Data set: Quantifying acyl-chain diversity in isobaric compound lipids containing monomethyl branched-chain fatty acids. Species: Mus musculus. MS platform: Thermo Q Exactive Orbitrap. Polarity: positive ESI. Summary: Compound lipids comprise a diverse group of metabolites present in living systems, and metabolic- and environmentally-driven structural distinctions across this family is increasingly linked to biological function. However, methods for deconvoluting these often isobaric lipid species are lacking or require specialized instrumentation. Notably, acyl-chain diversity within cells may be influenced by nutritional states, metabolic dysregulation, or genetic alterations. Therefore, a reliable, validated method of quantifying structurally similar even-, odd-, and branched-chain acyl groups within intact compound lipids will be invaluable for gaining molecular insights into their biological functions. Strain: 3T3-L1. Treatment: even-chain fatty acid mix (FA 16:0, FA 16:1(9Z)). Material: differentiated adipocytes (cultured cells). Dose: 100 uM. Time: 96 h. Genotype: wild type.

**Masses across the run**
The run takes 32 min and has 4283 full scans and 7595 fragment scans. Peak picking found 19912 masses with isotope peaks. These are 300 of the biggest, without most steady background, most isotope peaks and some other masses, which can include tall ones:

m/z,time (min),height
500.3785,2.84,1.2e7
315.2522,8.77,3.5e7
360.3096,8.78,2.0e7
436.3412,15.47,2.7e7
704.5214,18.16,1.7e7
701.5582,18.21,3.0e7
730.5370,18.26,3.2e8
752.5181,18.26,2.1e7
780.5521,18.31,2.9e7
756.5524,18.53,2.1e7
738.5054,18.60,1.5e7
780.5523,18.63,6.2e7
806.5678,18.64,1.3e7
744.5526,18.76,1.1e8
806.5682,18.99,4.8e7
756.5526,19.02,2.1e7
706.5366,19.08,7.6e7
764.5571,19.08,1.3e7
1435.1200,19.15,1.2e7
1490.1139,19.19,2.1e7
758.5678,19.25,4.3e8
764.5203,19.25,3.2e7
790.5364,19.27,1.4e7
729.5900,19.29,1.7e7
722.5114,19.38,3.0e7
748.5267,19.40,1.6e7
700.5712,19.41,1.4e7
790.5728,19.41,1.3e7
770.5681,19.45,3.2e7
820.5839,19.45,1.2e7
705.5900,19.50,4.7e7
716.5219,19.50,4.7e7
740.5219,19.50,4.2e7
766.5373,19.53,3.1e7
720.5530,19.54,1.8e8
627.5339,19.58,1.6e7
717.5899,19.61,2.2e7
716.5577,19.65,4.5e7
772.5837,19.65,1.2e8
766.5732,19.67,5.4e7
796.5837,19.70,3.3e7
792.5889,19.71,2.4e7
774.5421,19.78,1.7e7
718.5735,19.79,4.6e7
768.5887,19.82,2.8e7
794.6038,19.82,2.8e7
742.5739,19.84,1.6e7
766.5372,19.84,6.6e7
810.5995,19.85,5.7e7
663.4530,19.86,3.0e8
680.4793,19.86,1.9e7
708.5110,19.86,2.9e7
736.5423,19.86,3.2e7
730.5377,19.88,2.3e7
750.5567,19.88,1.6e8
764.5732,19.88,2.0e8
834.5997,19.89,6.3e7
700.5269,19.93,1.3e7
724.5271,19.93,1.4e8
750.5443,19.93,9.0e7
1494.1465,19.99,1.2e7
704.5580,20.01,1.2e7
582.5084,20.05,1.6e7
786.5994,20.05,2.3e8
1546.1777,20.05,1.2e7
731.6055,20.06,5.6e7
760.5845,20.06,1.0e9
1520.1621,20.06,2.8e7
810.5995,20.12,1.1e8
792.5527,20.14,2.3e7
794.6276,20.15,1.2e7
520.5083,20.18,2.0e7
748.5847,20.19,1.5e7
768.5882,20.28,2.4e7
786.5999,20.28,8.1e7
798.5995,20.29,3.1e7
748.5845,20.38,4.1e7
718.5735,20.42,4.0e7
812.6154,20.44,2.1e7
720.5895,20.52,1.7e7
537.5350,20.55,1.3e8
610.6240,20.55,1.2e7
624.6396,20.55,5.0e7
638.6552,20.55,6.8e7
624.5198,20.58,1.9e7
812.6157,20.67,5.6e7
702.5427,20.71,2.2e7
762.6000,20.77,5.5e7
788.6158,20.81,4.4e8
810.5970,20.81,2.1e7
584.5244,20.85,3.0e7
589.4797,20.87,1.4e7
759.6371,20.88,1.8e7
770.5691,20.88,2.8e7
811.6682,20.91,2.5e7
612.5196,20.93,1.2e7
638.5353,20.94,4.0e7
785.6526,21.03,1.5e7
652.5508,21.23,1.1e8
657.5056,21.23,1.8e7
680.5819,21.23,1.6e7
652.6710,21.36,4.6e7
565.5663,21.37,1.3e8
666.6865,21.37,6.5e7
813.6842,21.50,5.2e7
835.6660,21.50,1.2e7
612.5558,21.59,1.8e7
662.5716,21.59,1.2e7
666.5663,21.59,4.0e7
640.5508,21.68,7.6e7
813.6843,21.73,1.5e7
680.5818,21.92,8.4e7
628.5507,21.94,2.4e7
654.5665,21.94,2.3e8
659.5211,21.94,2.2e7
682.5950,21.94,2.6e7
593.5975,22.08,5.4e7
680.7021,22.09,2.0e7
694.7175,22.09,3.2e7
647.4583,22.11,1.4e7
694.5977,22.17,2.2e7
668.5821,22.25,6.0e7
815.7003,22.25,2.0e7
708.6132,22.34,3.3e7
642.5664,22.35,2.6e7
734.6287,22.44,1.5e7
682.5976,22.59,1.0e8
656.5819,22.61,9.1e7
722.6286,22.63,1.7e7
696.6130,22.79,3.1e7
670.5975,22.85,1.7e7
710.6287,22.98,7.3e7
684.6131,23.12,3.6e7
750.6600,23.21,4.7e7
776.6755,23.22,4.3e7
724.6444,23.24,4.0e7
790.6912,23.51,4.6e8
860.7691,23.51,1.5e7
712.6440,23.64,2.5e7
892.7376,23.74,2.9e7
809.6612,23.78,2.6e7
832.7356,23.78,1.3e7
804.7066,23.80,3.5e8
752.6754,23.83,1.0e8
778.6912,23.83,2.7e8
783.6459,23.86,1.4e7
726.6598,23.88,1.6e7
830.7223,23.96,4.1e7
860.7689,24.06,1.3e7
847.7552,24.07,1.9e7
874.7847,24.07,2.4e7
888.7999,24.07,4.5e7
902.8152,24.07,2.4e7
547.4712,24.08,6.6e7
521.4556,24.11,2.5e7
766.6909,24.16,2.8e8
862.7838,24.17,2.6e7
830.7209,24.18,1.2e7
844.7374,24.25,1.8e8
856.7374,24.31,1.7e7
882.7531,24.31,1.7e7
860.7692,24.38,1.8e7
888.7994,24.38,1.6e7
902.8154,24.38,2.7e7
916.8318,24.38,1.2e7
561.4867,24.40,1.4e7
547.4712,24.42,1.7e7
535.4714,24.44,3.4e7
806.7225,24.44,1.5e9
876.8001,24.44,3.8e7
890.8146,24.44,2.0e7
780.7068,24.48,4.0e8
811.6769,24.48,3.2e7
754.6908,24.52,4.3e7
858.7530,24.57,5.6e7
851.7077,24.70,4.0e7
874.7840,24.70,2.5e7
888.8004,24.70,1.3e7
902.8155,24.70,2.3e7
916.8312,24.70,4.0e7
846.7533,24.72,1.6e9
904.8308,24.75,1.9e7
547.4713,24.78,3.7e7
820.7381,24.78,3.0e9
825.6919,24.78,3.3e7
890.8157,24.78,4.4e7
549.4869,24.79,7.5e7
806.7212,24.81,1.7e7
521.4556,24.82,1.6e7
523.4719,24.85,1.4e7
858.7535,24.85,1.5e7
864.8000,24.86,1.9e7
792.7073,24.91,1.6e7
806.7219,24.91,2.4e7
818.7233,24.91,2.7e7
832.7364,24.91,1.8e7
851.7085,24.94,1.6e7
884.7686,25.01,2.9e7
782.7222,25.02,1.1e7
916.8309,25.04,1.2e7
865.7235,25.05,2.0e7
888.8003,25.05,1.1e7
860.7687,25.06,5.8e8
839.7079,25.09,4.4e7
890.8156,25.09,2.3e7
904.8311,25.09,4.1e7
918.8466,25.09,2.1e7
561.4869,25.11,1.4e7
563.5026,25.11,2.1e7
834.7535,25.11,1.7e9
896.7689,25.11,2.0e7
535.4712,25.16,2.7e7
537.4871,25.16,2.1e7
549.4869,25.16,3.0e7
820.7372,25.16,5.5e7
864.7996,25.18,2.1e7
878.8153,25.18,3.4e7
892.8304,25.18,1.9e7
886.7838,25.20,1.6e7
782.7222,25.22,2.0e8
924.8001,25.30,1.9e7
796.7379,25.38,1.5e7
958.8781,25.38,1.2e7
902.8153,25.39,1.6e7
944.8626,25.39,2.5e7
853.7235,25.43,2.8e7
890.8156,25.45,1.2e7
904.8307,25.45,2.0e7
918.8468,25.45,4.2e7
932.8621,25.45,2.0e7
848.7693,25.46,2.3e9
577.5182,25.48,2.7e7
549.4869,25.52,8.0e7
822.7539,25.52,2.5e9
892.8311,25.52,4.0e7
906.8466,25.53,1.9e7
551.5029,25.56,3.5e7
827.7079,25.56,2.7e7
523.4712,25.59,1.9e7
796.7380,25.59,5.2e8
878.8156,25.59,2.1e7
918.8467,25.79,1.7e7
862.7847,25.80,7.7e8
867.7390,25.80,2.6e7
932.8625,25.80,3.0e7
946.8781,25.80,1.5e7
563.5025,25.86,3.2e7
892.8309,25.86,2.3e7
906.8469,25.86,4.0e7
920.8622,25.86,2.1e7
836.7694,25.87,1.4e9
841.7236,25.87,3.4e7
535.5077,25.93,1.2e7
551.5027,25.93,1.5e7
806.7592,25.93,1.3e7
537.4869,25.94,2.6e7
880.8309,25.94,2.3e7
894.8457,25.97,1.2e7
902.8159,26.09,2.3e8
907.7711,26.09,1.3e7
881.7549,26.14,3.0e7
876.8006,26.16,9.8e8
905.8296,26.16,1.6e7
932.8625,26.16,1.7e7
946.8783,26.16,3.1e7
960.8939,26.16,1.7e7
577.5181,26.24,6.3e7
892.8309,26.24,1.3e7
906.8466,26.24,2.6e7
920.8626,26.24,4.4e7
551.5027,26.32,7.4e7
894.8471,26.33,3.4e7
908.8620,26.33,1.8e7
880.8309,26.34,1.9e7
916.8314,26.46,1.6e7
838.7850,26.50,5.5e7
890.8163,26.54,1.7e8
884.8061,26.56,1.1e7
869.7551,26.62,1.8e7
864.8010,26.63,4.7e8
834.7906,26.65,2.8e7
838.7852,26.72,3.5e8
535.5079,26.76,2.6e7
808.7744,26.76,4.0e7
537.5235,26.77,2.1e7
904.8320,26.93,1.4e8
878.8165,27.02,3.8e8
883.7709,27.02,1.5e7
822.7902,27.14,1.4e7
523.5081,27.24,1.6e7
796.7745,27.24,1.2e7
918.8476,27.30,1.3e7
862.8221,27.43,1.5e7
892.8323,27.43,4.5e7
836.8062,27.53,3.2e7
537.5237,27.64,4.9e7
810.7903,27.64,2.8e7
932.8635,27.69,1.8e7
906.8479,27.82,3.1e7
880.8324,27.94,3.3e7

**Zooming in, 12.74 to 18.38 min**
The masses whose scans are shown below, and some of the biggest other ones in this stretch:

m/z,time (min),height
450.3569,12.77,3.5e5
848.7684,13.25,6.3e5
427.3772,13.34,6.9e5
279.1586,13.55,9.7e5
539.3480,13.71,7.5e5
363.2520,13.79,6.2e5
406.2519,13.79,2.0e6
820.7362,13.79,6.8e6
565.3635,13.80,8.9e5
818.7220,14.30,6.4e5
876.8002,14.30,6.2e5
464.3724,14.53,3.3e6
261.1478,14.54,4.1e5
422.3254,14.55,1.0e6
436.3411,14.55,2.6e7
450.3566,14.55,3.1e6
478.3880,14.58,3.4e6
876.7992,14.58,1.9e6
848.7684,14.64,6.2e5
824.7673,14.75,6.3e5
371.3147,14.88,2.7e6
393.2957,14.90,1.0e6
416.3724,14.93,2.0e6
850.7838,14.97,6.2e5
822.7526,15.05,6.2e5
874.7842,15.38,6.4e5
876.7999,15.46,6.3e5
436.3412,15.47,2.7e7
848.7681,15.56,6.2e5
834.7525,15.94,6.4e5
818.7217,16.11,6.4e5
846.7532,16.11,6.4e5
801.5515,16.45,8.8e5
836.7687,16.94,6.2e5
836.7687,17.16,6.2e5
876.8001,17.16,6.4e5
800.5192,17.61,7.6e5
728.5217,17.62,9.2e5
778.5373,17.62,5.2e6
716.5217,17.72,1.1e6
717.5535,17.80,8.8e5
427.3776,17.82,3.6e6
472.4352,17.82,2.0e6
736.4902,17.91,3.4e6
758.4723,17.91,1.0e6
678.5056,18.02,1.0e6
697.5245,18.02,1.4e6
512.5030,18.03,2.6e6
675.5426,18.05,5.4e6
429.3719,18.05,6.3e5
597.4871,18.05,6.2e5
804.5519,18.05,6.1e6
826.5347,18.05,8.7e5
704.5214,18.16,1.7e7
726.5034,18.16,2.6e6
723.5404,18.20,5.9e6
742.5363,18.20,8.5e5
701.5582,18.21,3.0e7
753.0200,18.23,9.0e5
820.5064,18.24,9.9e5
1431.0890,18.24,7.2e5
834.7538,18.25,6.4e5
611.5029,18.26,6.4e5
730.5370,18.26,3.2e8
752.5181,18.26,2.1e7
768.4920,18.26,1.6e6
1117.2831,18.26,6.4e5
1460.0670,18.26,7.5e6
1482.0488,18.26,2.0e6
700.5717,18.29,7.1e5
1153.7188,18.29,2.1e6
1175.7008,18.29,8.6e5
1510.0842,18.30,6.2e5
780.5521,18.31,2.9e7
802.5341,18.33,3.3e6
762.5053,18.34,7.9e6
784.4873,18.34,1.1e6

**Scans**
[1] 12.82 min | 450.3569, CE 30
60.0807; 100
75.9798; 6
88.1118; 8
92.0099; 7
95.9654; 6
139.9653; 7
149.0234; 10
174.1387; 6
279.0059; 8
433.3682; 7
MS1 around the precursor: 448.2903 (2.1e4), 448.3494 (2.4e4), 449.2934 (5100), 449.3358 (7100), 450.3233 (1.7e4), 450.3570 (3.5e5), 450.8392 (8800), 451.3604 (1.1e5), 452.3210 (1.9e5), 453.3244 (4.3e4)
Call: Tentative composition C27H48NO4+.

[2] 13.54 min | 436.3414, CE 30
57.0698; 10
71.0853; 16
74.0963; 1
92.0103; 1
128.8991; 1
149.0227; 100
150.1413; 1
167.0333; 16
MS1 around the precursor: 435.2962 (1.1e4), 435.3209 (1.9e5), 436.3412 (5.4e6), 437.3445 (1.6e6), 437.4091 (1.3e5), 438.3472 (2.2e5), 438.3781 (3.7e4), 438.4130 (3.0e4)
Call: C26H46NO4+; most likely C26H42O4 as [M+NH4]+. No structure assigned. Likely class: Benzene and substituted derivatives.
Structure candidates for C26H42O4 [M+NH4]+, most likely first: Dinonyl phthalate, CCCCCCCCCOC(=O)c1ccccc1C(=O)OCCCCCCCCC: 11% | Octyl decyl phthalate, CCCCCCCCCCOC(=O)c1ccccc1C(=O)OCCCCCCCC: 5% | 1-O-heptyl 2-O-undecyl benzene-1,2-dicarboxylate, CCCCCCCCCCCOC(=O)c1ccccc1C(=O)OCCCCCCC: 4% | bis(2-ethylheptyl) benzene-1,2-dicarboxylate, CCCCCC(CC)COC(=O)c1ccccc1C(=O)OCC(CC)CCCCC: 3% | other: 77%

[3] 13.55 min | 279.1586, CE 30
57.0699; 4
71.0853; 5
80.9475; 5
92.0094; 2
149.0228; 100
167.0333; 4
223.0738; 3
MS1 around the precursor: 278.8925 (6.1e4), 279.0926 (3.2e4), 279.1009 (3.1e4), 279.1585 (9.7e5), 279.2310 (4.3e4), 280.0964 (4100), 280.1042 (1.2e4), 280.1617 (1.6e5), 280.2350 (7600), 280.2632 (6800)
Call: Tentatively MEHP, CCCCC(CC)COC(=O)c1ccccc1C(=O)O (C16H22O4, [M+H]+).
Structure candidates for C16H22O4 [M+H]+, most likely first: MEHP, CCCCC(CC)COC(=O)c1ccccc1C(=O)O: 66% | Octyl hydrogen phthalate, CCCCCCCCOC(=O)c1ccccc1C(=O)O: 4% | other: 30%

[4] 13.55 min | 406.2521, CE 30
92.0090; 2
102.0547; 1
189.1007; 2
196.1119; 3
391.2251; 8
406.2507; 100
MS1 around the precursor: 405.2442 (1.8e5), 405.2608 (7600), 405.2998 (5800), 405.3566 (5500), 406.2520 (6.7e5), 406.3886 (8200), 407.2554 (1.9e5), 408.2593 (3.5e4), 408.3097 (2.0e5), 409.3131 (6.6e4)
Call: Composition C30H32N+; not identified further. A better scan would help confirm this.

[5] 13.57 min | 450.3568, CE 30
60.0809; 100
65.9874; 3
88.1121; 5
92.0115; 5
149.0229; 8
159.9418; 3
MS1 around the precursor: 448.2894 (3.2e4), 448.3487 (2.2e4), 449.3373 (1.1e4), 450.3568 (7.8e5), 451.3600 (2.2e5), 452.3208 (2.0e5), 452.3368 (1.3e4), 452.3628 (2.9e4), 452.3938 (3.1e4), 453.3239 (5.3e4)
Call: Composition C27H48NO4+; not identified further. A better scan would help confirm this.

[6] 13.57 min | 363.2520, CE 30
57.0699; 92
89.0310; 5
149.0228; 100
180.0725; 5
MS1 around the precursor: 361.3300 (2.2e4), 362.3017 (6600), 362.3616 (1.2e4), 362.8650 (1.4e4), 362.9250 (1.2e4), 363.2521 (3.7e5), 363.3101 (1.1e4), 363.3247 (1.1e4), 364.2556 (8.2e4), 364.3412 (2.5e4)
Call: Composition C22H35O4+; not identified further. Likely class: Benzene and substituted derivatives.
Structure candidates for C22H34O4 [M+H]+, most likely first: Diisoheptyl phthalate, CC(C)CCCCOC(=O)c1ccccc1C(=O)OCCCCC(C)C: 13% | Diheptyl phthalate, CCCCCCCOC(=O)c1ccccc1C(=O)OCCCCCCC: 7% | other: 80%

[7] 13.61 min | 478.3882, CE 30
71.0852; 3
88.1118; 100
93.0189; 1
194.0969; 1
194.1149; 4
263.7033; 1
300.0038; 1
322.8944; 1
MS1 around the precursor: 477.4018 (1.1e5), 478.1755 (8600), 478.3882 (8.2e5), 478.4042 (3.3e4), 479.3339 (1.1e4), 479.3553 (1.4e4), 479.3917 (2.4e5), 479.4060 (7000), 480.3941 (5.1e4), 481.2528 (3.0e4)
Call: Tentative composition C29H52NO4+. Likely class: Steroids and steroid derivatives.

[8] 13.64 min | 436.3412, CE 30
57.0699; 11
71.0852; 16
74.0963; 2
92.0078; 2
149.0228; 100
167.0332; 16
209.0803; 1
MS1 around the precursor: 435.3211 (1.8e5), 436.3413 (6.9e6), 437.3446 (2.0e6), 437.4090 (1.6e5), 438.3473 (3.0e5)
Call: C26H46NO4+; most likely C26H42O4 as [M+NH4]+. No structure assigned. Likely class: Benzene and substituted derivatives.
Structure candidates for C26H42O4 [M+NH4]+, most likely first: Dinonyl phthalate, CCCCCCCCCOC(=O)c1ccccc1C(=O)OCCCCCCCCC: 11% | Octyl decyl phthalate, CCCCCCCCCCOC(=O)c1ccccc1C(=O)OCCCCCCCC: 5% | 1-O-heptyl 2-O-undecyl benzene-1,2-dicarboxylate, CCCCCCCCCCCOC(=O)c1ccccc1C(=O)OCCCCCCC: 4% | bis(2-ethylheptyl) benzene-1,2-dicarboxylate, CCCCCC(CC)COC(=O)c1ccccc1C(=O)OCC(CC)CCCCC: 3% | other: 77%

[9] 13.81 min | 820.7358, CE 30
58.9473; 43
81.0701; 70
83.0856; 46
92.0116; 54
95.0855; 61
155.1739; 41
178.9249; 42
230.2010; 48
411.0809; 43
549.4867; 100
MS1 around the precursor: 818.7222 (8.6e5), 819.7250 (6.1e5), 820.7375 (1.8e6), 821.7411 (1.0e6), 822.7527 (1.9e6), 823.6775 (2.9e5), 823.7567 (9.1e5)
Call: C51H98NO6+; most likely C51H94O6 as [M+NH4]+. No structure assigned. Likely class: Glycerolipids. A better scan would help confirm this.

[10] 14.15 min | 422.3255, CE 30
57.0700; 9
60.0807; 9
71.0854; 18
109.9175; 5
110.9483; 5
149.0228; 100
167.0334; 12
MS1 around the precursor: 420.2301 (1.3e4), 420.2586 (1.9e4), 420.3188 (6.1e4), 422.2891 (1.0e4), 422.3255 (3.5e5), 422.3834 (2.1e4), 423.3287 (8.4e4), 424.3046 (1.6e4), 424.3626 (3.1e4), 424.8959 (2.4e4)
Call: C25H44NO4+; most likely C25H40O4 as [M+NH4]+. No structure assigned. Likely class: Benzene and substituted derivatives.

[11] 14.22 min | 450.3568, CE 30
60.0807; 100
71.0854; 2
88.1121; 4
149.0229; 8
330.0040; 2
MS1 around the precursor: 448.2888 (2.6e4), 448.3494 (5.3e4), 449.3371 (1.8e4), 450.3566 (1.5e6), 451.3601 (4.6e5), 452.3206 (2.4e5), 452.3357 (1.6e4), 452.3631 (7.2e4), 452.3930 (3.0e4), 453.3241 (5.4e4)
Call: Tentative composition C27H48NO4+.

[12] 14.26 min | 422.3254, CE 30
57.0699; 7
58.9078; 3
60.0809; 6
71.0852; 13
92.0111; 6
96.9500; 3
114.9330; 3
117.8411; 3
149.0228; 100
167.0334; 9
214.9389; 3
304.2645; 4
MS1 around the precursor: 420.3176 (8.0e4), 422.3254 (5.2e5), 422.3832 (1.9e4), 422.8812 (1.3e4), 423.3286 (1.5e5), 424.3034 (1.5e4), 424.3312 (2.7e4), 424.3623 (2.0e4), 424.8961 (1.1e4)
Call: C25H44NO4+; most likely C25H40O4 as [M+NH4]+. No structure assigned. Likely class: Benzene and substituted derivatives.

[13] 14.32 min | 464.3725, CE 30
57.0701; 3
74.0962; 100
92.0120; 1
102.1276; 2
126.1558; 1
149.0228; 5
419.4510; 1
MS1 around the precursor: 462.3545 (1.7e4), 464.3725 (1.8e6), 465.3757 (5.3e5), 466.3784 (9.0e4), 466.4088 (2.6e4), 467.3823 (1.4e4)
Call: Tentative composition C28H50NO4+.

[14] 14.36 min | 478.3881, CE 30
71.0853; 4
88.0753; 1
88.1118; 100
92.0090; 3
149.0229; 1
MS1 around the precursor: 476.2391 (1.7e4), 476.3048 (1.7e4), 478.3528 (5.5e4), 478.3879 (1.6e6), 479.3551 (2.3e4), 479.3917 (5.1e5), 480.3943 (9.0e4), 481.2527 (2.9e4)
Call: Tentative composition C29H52NO4+.

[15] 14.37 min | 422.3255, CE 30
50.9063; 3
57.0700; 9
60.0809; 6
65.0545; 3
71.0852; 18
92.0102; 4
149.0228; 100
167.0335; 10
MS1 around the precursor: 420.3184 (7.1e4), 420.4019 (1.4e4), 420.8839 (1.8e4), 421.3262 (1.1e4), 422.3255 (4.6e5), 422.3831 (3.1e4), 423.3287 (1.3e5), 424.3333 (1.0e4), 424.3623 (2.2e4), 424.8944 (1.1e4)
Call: C25H44NO4+; most likely C25H40O4 as [M+NH4]+. No structure assigned. Likely class: Benzene and substituted derivatives.

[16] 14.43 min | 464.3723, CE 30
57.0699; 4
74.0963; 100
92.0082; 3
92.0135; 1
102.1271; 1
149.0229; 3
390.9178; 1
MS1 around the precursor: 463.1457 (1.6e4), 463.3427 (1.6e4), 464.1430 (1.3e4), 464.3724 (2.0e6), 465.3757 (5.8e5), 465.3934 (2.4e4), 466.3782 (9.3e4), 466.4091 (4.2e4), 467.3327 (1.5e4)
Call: Tentative composition C28H50NO4+.

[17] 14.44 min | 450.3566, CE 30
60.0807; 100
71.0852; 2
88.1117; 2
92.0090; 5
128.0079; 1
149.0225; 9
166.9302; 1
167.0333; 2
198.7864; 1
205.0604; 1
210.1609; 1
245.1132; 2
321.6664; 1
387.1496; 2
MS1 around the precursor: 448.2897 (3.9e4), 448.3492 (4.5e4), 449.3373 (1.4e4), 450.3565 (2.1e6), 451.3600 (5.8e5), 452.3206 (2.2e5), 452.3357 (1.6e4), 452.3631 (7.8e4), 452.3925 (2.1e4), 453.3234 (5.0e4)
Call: Composition C27H48NO4+; not identified further.

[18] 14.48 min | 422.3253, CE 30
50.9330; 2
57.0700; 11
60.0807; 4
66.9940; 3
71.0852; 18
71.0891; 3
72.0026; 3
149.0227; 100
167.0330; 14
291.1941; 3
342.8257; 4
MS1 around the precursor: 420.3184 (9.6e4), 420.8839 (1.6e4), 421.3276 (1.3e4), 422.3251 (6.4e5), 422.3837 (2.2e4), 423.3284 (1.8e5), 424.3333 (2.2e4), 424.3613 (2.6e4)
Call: C25H44NO4+; most likely C25H40O4 as [M+NH4]+. No structure assigned.

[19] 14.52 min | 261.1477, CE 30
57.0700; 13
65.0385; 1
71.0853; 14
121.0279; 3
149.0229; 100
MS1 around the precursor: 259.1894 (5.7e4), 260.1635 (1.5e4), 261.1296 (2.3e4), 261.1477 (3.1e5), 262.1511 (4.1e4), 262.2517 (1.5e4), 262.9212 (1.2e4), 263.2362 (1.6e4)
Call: Composition C16H21O3+; not identified further. Likely class: Benzene and substituted derivatives.

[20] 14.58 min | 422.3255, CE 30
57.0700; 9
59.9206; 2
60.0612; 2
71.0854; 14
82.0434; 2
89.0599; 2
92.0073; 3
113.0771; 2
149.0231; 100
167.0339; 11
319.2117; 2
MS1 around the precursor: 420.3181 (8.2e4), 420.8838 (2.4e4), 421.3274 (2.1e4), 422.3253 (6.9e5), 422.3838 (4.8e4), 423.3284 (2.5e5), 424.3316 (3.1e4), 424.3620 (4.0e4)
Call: C25H44NO4+; most likely C25H40O4 as [M+NH4]+. No structure assigned. Likely class: Benzene and substituted derivatives.

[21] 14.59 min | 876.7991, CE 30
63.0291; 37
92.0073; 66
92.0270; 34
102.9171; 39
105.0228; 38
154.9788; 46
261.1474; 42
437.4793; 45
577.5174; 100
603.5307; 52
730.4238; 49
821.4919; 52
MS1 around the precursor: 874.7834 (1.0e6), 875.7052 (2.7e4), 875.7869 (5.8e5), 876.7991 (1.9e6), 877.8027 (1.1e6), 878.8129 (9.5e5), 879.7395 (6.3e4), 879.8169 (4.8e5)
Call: triacylglycerol; TG 52:2; C55H102O6; [M+NH4]+.

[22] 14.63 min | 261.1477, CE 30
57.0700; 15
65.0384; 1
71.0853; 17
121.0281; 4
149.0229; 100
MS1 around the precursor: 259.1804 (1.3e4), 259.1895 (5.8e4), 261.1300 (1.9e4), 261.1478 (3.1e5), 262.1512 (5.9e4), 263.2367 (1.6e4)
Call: Composition C16H21O3+; not identified further. Likely class: Benzene and substituted derivatives.

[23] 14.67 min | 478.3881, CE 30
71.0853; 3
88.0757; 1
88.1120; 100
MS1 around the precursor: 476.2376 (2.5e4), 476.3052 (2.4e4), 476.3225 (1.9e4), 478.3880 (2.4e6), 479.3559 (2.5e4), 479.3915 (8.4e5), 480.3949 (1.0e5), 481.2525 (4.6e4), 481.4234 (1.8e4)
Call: Composition C29H52NO4+; not identified further. Likely class: Steroids and steroid derivatives.

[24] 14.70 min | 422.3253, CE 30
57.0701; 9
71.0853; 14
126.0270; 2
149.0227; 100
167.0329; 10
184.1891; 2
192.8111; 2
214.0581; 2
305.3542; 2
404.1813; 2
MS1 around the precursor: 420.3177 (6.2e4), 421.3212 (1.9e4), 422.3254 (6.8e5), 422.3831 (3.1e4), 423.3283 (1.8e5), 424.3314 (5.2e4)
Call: C25H44NO4+; most likely C25H40O4 as [M+NH4]+. No structure assigned. Likely class: Benzene and substituted derivatives.

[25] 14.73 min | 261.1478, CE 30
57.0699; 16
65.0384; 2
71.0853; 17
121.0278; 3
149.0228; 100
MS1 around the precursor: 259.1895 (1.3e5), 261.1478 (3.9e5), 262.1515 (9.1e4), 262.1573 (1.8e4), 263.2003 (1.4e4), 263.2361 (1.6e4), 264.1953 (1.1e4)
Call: Composition C16H21O3+; not identified further. Likely class: Benzene and substituted derivatives.

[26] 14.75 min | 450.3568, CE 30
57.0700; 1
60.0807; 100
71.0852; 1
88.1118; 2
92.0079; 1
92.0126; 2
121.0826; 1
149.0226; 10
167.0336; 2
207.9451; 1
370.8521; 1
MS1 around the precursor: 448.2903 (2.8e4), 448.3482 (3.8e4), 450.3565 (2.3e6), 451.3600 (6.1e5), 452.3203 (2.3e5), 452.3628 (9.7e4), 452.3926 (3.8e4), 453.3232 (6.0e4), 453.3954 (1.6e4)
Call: Composition C27H48NO4+; not identified further.

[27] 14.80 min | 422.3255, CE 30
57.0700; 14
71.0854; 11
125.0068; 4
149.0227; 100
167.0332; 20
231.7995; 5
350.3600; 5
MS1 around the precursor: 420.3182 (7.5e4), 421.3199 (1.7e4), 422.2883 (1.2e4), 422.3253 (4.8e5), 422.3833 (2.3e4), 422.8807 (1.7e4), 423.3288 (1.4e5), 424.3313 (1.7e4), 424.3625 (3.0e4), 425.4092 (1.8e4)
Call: C25H44NO4+; most likely C25H40O4 as [M+NH4]+. No structure assigned. Likely class: Benzene and substituted derivatives.

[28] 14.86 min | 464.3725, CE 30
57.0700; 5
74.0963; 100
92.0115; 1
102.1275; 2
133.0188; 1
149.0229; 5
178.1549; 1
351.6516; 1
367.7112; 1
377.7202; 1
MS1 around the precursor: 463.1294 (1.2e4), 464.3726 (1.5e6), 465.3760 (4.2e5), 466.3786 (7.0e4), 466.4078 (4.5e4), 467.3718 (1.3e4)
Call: Tentative composition C28H50NO4+.

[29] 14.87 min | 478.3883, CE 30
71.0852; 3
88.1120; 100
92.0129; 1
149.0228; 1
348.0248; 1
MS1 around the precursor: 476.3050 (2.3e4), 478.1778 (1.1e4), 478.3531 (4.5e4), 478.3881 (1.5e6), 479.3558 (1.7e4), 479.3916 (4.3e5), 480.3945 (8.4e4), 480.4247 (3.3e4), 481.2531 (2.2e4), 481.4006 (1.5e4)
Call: Tentative composition C29H52NO4+.

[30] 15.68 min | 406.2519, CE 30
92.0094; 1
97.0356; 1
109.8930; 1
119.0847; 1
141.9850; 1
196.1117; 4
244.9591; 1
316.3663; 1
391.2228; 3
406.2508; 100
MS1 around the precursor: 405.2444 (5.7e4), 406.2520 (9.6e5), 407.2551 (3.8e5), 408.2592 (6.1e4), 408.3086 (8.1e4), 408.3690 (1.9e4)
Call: Tentatively diAMS, CC(C)(c1ccccc1)c1ccc(Nc2ccc(C(C)(C)c3ccccc3)cc2)cc1 (C30H31N, [M+H]+).

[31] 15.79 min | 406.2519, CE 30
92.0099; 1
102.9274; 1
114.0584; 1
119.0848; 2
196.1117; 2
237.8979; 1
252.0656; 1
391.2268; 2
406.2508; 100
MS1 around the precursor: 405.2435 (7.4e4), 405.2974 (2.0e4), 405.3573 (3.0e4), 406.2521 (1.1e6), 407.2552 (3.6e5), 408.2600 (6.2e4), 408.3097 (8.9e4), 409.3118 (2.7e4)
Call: Likely diAMS, CC(C)(c1ccccc1)c1ccc(Nc2ccc(C(C)(C)c3ccccc3)cc2)cc1 or a close isomer (C30H31N, [M+H]+).

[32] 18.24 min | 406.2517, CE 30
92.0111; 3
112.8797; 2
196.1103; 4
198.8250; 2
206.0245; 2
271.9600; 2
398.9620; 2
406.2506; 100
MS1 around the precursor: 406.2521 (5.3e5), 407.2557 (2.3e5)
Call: Tentative composition C30H32N+. A better scan would help confirm this.

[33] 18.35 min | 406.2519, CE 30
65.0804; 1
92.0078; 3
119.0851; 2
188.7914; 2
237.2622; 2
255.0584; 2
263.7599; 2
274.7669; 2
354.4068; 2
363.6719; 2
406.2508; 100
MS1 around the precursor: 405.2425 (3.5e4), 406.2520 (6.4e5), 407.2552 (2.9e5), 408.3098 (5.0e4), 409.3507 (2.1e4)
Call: Tentative composition C30H32N+. A better scan would help confirm this.

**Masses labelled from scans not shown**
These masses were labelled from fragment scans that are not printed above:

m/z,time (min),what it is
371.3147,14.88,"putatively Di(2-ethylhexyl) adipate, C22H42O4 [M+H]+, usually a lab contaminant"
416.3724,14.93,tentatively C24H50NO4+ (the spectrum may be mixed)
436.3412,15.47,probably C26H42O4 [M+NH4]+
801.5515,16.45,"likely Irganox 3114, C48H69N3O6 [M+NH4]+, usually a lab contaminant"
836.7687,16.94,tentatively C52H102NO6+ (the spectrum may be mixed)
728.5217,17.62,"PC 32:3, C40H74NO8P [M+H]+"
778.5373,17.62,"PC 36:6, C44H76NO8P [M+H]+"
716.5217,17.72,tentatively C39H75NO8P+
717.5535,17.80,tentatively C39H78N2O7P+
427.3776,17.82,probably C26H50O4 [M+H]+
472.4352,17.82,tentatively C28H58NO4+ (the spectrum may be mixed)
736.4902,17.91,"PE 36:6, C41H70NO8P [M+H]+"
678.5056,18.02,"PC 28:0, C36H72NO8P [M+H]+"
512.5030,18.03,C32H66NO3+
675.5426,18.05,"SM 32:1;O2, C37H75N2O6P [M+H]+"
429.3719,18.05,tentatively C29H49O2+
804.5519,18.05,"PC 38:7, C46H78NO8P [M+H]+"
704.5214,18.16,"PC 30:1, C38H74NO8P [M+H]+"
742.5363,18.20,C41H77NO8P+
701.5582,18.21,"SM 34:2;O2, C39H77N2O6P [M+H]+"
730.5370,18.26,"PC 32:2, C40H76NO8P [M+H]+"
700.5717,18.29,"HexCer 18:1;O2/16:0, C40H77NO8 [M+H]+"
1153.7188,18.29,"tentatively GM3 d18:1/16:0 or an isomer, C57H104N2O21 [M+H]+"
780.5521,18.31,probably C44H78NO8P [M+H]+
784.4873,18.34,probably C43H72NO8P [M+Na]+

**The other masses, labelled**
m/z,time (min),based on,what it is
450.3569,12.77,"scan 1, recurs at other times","tentatively C27H48NO4+ (perhaps background, or a peak's tail)"
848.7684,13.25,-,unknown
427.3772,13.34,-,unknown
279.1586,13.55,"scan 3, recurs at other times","tentatively MEHP, C16H22O4 [M+H]+, usually a lab contaminant (perhaps background, or a peak's tail)"
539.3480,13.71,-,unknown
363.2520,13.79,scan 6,C22H35O4+
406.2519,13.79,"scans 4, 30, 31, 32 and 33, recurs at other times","likely diAMS or an isomer, C30H31N [M+H]+, usually a lab contaminant (perhaps background, or a peak's tail)"
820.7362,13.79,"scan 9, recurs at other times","probably C51H94O6 [M+NH4]+ (perhaps background, or a peak's tail)"
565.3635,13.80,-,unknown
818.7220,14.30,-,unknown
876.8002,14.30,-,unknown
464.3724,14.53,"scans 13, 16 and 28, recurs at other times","tentatively C28H50NO4+ (perhaps background, or a peak's tail)"
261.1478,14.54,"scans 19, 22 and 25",C16H21O3+
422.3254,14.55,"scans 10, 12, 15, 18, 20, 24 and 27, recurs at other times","probably C25H40O4 [M+NH4]+ (perhaps background, or a peak's tail)"
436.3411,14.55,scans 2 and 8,probably C26H42O4 [M+NH4]+
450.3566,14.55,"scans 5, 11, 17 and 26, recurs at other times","probably C27H48NO4+ (perhaps background, or a peak's tail)"
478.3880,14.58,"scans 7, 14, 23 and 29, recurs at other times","tentatively C29H52NO4+ (perhaps background, or a peak's tail)"
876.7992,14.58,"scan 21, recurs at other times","TG 52:2, C55H102O6 [M+NH4]+ (perhaps background, or a peak's tail)"
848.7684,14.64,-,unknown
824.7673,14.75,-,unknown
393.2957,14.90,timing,"probably [M+Na]+ of the molecule that gives 371.3147 (putatively Di(2-ethylhexyl) adipate), usually a lab contaminant"
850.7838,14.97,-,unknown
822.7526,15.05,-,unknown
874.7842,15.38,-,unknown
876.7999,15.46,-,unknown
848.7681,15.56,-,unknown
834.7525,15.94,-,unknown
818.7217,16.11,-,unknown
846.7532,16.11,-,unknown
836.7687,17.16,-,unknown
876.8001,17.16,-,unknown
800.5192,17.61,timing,probably [M+Na]+ of the molecule that gives 778.5373 (PC 36:6)
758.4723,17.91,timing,probably [M+Na]+ of the molecule that gives 736.4902 (PE 36:6)
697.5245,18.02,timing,probably [M+Na]+ of the molecule that gives 675.5426 (SM 32:1;O2)
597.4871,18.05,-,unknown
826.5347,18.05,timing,probably [M+Na]+ of the molecule that gives 804.5519 (PC 38:7)
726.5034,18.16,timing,probably [M+Na]+ of the molecule that gives 704.5214 (PC 30:1)
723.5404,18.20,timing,probably [M+Na]+ of the molecule that gives 701.5582 (SM 34:2;O2)
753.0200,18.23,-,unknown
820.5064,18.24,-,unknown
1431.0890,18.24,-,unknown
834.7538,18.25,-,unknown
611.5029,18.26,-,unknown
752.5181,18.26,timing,probably [M+Na]+ of the molecule that gives 730.5370 (PC 32:2)
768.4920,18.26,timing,probably [M+K]+ of the molecule that gives 730.5370 (PC 32:2)
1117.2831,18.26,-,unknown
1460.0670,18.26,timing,probably [2M+H]+ of the molecule that gives 730.5370 (PC 32:2)
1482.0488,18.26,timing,probably [2M+Na]+ of the molecule that gives 730.5370 (PC 32:2)
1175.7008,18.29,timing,probably [M+Na]+ of the molecule that gives 1153.7188 (tentatively GM3 d18:1/16:0 or an isomer)
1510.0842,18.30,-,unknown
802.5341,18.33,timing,probably [M+Na]+ of the molecule that gives 780.5521 (C44H78NO8P)
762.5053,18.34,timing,probably [M+H]+ of the molecule that gives 784.4873 (C43H72NO8P)

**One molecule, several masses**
- At 14.88 min, 2 masses probably come from one molecule, putatively Di(2-ethylhexyl) adipate (C22H42O4), usually a lab contaminant: 371.3147 [M+H]+ and 393.2957 [M+Na]+.
- At 17.62 min, 2 masses probably come from one molecule, PC 36:6 (C44H76NO8P): 778.5373 [M+H]+ and 800.5192 [M+Na]+.
- At 17.91 min, 2 masses probably come from one molecule, PE 36:6 (C41H70NO8P): 736.4902 [M+H]+ and 758.4723 [M+Na]+.
- At 18.05 min, 2 masses probably come from one molecule, SM 32:1;O2 (C37H75N2O6P): 675.5426 [M+H]+ and 697.5245 [M+Na]+.
- At 18.05 min, 2 masses probably come from one molecule, PC 38:7 (C46H78NO8P): 804.5519 [M+H]+ and 826.5347 [M+Na]+.
- At 18.16 min, 2 masses probably come from one molecule, PC 30:1 (C38H74NO8P): 704.5214 [M+H]+ and 726.5034 [M+Na]+.
- At 18.21 min, 2 masses probably come from one molecule, SM 34:2;O2 (C39H77N2O6P): 701.5582 [M+H]+ and 723.5404 [M+Na]+.
- At 18.26 min, 5 masses probably come from one molecule, PC 32:2 (C40H76NO8P): 730.5370 [M+H]+, 752.5181 [M+Na]+, 768.4920 [M+K]+, 1460.0670 [2M+H]+ and 1482.0488 [2M+Na]+.
- At 18.29 min, 2 masses probably come from one molecule, tentatively GM3 d18:1/16:0 or an isomer (C57H104N2O21): 1153.7188 [M+H]+ and 1175.7008 [M+Na]+.
- At 18.31 min, 2 masses probably come from one molecule, C44H78NO8P: 780.5521 [M+H]+ and 802.5341 [M+Na]+.
- At 18.34 min, 2 masses probably come from one molecule, C43H72NO8P: 784.4873 [M+Na]+ and 762.5053 [M+H]+.